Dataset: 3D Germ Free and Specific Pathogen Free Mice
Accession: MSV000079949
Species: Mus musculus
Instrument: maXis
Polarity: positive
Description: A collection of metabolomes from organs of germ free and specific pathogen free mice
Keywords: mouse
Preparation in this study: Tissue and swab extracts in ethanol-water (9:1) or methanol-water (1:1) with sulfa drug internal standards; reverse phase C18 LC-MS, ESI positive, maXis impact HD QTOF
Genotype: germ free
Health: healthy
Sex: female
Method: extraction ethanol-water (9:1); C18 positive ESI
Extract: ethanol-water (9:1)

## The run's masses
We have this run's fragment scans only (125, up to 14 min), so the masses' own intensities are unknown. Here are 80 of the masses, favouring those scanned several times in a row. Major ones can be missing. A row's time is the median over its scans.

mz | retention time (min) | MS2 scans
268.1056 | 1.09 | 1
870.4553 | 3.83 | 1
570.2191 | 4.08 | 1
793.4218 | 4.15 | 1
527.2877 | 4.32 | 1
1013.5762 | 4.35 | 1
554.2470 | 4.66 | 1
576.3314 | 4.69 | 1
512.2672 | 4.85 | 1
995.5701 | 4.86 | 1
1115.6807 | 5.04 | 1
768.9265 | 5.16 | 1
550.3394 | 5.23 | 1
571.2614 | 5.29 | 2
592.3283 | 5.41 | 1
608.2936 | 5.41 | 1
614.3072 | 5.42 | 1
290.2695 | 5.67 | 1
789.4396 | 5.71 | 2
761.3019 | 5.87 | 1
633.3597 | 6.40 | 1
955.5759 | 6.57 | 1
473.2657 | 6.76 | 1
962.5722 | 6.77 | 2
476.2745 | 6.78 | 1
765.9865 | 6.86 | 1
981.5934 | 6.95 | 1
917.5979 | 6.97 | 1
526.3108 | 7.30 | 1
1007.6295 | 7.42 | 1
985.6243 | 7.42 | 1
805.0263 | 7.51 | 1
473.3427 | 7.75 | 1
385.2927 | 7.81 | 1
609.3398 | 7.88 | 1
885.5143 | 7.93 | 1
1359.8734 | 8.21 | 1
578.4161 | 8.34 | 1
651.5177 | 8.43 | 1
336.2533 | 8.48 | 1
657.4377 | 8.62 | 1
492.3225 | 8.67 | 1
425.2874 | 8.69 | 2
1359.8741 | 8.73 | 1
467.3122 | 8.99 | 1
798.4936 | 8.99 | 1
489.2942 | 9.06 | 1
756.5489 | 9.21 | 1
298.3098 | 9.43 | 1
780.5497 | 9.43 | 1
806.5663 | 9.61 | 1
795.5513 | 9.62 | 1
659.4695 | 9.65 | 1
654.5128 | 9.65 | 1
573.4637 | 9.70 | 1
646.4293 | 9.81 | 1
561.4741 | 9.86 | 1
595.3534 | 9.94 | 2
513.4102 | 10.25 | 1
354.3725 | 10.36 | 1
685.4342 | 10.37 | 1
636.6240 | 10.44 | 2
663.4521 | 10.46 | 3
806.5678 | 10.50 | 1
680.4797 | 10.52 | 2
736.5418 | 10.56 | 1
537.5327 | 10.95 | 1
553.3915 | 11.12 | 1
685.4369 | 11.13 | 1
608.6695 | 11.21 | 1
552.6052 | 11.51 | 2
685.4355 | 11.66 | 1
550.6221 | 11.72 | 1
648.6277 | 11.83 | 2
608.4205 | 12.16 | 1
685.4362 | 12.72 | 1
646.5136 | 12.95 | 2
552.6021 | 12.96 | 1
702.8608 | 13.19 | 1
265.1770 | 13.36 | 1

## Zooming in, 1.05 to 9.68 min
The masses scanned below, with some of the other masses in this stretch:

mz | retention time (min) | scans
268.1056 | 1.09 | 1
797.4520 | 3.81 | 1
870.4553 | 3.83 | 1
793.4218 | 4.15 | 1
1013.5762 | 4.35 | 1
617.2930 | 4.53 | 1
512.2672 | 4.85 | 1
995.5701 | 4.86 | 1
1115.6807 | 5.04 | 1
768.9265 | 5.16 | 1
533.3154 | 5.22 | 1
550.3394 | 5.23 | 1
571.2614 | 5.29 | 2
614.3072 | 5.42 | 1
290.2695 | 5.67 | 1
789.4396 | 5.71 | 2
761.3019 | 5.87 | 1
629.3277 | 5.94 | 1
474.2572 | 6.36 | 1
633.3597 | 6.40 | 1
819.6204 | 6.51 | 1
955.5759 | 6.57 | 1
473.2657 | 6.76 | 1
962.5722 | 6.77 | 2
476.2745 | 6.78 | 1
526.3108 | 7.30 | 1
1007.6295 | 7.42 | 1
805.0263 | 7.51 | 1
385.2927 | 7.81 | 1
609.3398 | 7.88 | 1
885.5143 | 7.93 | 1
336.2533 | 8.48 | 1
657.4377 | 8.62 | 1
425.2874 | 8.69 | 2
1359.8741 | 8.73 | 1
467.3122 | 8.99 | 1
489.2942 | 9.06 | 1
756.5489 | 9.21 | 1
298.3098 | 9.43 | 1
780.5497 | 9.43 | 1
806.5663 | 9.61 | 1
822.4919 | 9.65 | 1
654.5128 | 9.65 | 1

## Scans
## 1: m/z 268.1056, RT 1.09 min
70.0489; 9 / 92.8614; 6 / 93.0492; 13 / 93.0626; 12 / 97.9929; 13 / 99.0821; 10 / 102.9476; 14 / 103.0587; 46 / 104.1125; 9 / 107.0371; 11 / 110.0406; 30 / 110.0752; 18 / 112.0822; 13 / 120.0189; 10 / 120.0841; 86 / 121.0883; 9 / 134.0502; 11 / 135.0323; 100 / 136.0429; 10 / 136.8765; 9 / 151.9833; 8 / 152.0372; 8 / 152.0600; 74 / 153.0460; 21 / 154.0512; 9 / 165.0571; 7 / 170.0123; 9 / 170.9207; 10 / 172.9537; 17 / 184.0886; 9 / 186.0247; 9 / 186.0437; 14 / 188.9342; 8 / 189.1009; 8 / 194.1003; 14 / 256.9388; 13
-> Composition C10H14N5O4+; not identified further. This scan alone may not settle the call. Much of the strong signal is not assigned to this ion.

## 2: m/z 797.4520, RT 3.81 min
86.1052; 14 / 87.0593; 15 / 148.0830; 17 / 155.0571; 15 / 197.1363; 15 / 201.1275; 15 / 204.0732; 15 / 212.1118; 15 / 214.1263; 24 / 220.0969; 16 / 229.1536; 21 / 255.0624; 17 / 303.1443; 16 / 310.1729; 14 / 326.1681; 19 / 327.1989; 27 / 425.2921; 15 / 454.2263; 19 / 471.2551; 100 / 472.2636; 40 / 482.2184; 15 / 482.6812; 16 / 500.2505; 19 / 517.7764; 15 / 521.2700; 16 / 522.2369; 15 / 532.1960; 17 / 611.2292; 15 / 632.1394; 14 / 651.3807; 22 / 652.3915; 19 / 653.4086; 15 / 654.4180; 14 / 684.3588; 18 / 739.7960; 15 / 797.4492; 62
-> Tentative composition C35H61N10O11+. This scan alone may not settle the call.
Peaks:
- 155.0571: C5H7N4O2+
- 201.1275: C14H17O+
- 220.0969: C12H14NO3+
- 229.1536: C11H21N2O3+
- 482.2184: C16H32N7O10+
- 522.2369: C18H34N8O10+•
- 611.2292: C23H33N9O11+•
- 797.4492: precursor

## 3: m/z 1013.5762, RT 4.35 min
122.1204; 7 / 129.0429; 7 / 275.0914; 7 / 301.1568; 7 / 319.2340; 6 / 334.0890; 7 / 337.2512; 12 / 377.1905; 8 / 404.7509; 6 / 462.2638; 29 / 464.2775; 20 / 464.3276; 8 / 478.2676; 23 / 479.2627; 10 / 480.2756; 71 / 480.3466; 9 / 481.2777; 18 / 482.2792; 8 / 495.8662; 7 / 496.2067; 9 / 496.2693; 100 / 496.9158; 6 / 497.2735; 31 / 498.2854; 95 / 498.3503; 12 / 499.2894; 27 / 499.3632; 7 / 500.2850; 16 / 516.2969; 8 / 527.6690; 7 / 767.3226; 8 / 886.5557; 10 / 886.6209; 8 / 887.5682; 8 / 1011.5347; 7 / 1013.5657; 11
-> Tentative composition C52H89N2O13S2+. This ion alone may not settle the call.
Peaks:
- 301.1568: C14H25N2O3S+
- 334.0890: C20H16NO2S+
- 462.2638: C29H36NO4+
- 480.3466: C31H46NO3+
- 886.5557: C47H84NO10S2+

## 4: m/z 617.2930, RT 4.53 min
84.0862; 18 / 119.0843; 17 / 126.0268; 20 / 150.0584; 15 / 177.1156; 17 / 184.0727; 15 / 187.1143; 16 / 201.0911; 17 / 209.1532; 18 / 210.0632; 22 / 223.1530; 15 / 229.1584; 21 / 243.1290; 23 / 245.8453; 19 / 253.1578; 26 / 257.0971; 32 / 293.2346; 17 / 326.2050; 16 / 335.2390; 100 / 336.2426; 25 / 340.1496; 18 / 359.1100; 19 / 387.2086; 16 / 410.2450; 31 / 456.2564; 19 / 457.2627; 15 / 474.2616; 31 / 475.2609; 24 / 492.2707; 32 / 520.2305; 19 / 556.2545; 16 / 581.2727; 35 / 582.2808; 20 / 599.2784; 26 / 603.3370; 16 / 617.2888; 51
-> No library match. No confident formula. Precursor loses 2 H2O to 581.2727.

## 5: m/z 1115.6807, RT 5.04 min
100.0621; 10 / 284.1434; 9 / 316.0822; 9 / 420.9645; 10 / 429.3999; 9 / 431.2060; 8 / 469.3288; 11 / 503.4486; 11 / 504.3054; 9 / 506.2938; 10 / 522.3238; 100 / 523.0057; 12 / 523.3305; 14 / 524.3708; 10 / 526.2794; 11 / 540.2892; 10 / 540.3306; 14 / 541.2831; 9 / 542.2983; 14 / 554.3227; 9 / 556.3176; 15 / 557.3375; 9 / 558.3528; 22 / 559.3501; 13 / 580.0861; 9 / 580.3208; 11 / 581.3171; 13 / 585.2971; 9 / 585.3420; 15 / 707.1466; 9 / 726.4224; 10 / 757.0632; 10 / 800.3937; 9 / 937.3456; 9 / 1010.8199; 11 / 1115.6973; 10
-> Tentative composition C58H103N2O14S2+. This ion alone may not settle the call. Much of the strong signal is not assigned to this ion.

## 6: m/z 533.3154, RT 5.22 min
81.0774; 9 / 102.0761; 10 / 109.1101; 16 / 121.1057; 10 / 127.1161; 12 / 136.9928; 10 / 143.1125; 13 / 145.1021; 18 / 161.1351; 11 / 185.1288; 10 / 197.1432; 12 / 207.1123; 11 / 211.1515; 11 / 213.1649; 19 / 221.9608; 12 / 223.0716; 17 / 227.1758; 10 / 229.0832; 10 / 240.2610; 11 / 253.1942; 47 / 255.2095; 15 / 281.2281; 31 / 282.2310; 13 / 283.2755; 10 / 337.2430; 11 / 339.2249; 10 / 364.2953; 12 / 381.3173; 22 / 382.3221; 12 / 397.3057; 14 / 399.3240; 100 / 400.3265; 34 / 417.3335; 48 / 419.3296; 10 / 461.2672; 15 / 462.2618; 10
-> Composition C27H49O8S+; not identified further. Much of the strong signal is not assigned to this ion.

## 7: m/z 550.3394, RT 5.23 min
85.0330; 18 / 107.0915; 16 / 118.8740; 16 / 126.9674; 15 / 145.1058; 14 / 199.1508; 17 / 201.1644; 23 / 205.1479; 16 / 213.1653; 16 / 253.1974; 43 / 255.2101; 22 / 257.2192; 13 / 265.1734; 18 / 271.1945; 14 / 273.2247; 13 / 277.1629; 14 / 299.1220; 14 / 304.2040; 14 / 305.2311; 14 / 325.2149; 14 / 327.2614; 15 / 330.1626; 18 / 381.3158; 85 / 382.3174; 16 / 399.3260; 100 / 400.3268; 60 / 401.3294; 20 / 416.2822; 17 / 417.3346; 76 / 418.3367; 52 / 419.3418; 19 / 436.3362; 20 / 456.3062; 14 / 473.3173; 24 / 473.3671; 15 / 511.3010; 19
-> Composition C27H52NO8S+; not identified further.

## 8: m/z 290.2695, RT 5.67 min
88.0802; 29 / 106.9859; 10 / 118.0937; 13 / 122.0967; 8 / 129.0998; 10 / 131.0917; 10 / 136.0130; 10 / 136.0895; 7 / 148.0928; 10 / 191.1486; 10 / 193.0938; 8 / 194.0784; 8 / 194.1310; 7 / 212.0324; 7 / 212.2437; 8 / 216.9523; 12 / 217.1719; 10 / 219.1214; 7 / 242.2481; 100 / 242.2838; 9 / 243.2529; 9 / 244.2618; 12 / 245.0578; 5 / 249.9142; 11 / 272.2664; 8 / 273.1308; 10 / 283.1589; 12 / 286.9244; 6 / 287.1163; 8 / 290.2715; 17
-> Tentative composition C16H36NO3+.

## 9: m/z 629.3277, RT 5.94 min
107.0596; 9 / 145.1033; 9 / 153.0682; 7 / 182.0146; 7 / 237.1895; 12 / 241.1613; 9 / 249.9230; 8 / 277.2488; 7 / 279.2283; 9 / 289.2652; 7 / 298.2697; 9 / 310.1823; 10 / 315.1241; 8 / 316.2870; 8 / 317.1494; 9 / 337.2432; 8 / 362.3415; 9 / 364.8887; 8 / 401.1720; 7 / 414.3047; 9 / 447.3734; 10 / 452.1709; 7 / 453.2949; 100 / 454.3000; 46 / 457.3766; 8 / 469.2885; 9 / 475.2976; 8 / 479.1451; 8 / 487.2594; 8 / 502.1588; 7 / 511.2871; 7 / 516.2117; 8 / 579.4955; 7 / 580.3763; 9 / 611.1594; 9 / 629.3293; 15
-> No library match. No confident formula. Precursor loses C6H8O6 to 453.2949. Low-mass fragments fit 107.0596 C6H7N2+.

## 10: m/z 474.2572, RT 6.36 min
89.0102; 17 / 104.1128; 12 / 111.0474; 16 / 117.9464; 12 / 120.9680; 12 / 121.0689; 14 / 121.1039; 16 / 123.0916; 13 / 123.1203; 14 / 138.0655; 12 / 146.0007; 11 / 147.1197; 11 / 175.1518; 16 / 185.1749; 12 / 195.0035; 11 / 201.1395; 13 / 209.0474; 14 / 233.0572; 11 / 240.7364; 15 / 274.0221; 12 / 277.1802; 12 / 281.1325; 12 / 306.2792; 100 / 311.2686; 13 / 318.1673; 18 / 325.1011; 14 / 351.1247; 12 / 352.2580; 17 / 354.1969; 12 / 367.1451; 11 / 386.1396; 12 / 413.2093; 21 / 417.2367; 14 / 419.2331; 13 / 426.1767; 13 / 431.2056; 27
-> Tentative composition C21H42NNaO7P+. This ion alone may not settle the call.

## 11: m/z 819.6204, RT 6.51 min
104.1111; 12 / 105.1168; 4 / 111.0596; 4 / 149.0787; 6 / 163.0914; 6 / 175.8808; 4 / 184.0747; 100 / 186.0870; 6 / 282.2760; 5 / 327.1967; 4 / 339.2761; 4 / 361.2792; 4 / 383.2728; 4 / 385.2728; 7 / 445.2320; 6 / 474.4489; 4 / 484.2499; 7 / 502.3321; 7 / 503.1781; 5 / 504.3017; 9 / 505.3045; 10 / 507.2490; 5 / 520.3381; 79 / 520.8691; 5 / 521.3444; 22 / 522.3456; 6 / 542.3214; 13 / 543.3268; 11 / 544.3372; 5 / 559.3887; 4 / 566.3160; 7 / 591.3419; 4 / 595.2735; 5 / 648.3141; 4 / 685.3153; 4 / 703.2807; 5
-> Tentatively the lipid PC 36:2;O (C44H84NO9P, [M+NH4]+).
Peaks:
- 184.0747: C12H10NO+
- 339.2761: C16H40N2O3P+
- 474.4489: C28H60NO4+
- 502.3321: C26H49NO6P+
- 505.3045: C24H46N2O7P+
- 520.3381: C26H51NO7P+
- 559.3887: C29H56N2O6P+

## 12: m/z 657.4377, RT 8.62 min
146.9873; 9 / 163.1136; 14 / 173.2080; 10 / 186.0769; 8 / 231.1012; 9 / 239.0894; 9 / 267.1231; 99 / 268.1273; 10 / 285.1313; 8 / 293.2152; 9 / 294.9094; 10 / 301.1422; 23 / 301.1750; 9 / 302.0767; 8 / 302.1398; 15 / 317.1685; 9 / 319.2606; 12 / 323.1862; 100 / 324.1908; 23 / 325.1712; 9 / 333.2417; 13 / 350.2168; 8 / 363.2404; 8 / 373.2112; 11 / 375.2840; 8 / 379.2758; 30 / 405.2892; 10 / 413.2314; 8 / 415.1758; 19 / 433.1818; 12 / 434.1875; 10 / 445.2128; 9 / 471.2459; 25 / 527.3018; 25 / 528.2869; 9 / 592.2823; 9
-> [M+H]+ of C39H60O8; best candidate, uncertain: CC(C)(C)c1cc(CCC(=O)OCC(CO)(CO)COC(=O)CCc2cc(C(C)(C)C)c(O)c(C(C)(C)C)c2)cc(C(C)(C)C)c1O. Likely class: Benzene and substituted derivatives. This scan alone may not settle the call.
Chance of each structure for C39H60O8 [M+H]+:
- CC(C)(C)c1cc(CCC(=O)OCC(CO)(CO)COC(=O)CCc2cc(C(C)(C)C)c(O)c(C(C)(C)C)c2)cc(C(C)(C)C)c1O: 56%
- CC(C)(C)c1cc(CCC(=O)OCC(C)(COC(=O)CCc2cc(C(C)(C)C)c(O)c(C(C)(C)C)c2)C(O)O)cc(C(C)(C)C)c1O: 5%
- not listed: 39%
Peaks:
- 231.1012: C14H15O3+
- 267.1231: C14H19O5+
- 301.1422: C18H21O4+
- 323.1862: C18H27O5+
- 333.2417: C21H33O3+
- 413.2314: C25H33O5+
- 415.1758: C23H27O7+
- 527.3018: C31H43O7+

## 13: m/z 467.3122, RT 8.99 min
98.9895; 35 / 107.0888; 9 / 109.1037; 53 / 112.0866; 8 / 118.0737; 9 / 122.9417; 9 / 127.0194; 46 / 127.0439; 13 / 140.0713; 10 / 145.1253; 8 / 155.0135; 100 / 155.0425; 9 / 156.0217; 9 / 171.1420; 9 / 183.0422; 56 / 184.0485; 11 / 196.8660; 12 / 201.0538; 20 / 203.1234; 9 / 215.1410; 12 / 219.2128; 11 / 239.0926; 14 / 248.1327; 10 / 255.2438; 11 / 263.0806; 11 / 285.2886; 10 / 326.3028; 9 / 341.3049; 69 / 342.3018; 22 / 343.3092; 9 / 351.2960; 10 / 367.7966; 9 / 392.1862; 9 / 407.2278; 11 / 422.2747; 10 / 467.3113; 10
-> Tentative composition C23H48O7P+.

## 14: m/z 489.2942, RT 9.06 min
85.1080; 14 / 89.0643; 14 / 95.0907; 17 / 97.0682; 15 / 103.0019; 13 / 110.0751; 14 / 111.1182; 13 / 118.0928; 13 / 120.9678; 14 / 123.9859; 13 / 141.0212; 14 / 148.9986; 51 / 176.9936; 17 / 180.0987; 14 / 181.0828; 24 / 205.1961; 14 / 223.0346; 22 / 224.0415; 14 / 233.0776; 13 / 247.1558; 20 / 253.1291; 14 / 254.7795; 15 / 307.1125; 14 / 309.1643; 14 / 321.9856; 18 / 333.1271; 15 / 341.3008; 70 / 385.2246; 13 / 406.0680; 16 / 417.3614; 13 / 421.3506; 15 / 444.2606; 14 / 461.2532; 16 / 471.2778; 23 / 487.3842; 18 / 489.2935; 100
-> Tentative composition C23H47NaO7P+. This ion alone may not settle the call.

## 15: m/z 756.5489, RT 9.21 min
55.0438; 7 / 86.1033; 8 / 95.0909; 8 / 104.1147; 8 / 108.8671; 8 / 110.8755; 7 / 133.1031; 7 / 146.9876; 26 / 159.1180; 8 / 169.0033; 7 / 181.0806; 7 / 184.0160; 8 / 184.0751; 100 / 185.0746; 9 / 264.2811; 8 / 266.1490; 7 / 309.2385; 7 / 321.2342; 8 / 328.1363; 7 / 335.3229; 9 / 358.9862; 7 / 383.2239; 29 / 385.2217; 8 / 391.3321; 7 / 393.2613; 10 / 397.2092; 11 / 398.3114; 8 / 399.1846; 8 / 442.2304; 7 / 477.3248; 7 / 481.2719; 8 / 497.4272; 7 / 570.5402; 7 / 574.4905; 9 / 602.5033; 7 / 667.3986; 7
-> Ion C42H79NO8P+, likely [M+H]+ of C42H78NO8P; structure open. This scan alone may not settle the call.
Peaks:
- 184.0160: C7H7NO3P+
- 184.0751: C12H10NO+
- 391.3321: C22H48O3P+
- 393.2613: C23H37O5+

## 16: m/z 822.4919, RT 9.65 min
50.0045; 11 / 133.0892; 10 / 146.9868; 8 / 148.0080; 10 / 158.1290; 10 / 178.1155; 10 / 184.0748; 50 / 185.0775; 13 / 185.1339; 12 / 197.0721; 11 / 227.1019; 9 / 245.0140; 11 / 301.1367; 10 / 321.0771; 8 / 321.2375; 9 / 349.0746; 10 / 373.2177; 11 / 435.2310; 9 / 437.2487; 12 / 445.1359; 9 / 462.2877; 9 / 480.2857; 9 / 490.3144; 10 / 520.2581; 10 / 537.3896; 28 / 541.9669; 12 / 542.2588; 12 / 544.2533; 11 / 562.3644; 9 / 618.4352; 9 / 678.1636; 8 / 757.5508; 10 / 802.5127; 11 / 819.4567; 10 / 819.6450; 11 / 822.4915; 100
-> Tentative composition C44H73NO11P+.
Peaks:
- 133.0892: C9H11N+•
- 184.0748: C12H10NO+
- 321.0771: C19H13O5+
- 373.2177: C26H29O2+
- 437.2487: C31H33O2+
- 462.2877: C26H40NO6+
- 480.2857: C26H43NO5P+
- 520.2581: C28H41O7P+•
- 537.3896: C28H58O7P+
- 562.3644: C32H53NO5P+
- 822.4915: precursor

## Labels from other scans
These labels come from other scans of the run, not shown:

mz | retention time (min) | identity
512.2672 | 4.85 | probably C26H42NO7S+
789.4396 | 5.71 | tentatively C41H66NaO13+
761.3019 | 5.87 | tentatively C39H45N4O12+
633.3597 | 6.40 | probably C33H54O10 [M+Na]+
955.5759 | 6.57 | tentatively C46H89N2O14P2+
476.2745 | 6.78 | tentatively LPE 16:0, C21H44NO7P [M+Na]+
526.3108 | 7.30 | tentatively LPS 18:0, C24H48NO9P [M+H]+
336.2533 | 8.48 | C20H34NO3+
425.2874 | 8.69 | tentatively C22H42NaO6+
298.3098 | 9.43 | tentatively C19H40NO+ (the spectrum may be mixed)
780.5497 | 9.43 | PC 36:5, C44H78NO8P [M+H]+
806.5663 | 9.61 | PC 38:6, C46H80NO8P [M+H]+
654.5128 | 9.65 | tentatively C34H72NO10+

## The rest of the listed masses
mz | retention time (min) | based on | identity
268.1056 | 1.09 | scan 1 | probably C10H14N5O4+ (the spectrum may be mixed)
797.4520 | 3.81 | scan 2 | tentatively C35H61N10O11+
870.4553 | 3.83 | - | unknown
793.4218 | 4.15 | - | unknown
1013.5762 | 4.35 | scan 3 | tentatively C52H89N2O13S2+
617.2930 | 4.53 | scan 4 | unknown
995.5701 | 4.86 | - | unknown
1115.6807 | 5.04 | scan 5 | tentatively C58H103N2O14S2+ (the spectrum may be mixed)
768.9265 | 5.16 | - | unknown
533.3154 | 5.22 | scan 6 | probably C27H49O8S+ (the spectrum may be mixed)
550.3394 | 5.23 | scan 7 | probably C27H52NO8S+
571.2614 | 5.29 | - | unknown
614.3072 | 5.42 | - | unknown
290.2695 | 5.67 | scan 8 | tentatively C16H36NO3+
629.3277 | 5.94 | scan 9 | unknown
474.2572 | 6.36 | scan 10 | tentatively C21H42NNaO7P+
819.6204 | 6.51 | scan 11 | tentatively PC 36:2;O, C44H84NO9P [M+NH4]+
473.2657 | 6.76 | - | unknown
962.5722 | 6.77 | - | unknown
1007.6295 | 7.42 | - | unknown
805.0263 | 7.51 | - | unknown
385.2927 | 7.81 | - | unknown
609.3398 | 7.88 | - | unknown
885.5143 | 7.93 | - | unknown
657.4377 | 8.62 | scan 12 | tentatively CC(C)(C)c1cc(CCC(=O)OCC(CO)(CO)COC(=O)CCc2cc(C(C)(C)C)c(O)c(C(C)(C)C)c2)cc(C(C)(C)C)c1O, C39H60O8 [M+H]+, usually a lab contaminant
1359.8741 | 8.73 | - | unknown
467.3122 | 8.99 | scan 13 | tentatively C23H48O7P+
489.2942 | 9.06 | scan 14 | tentatively C23H47NaO7P+
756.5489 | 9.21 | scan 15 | probably C42H78NO8P [M+H]+
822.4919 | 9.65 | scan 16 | tentatively C44H73NO11P+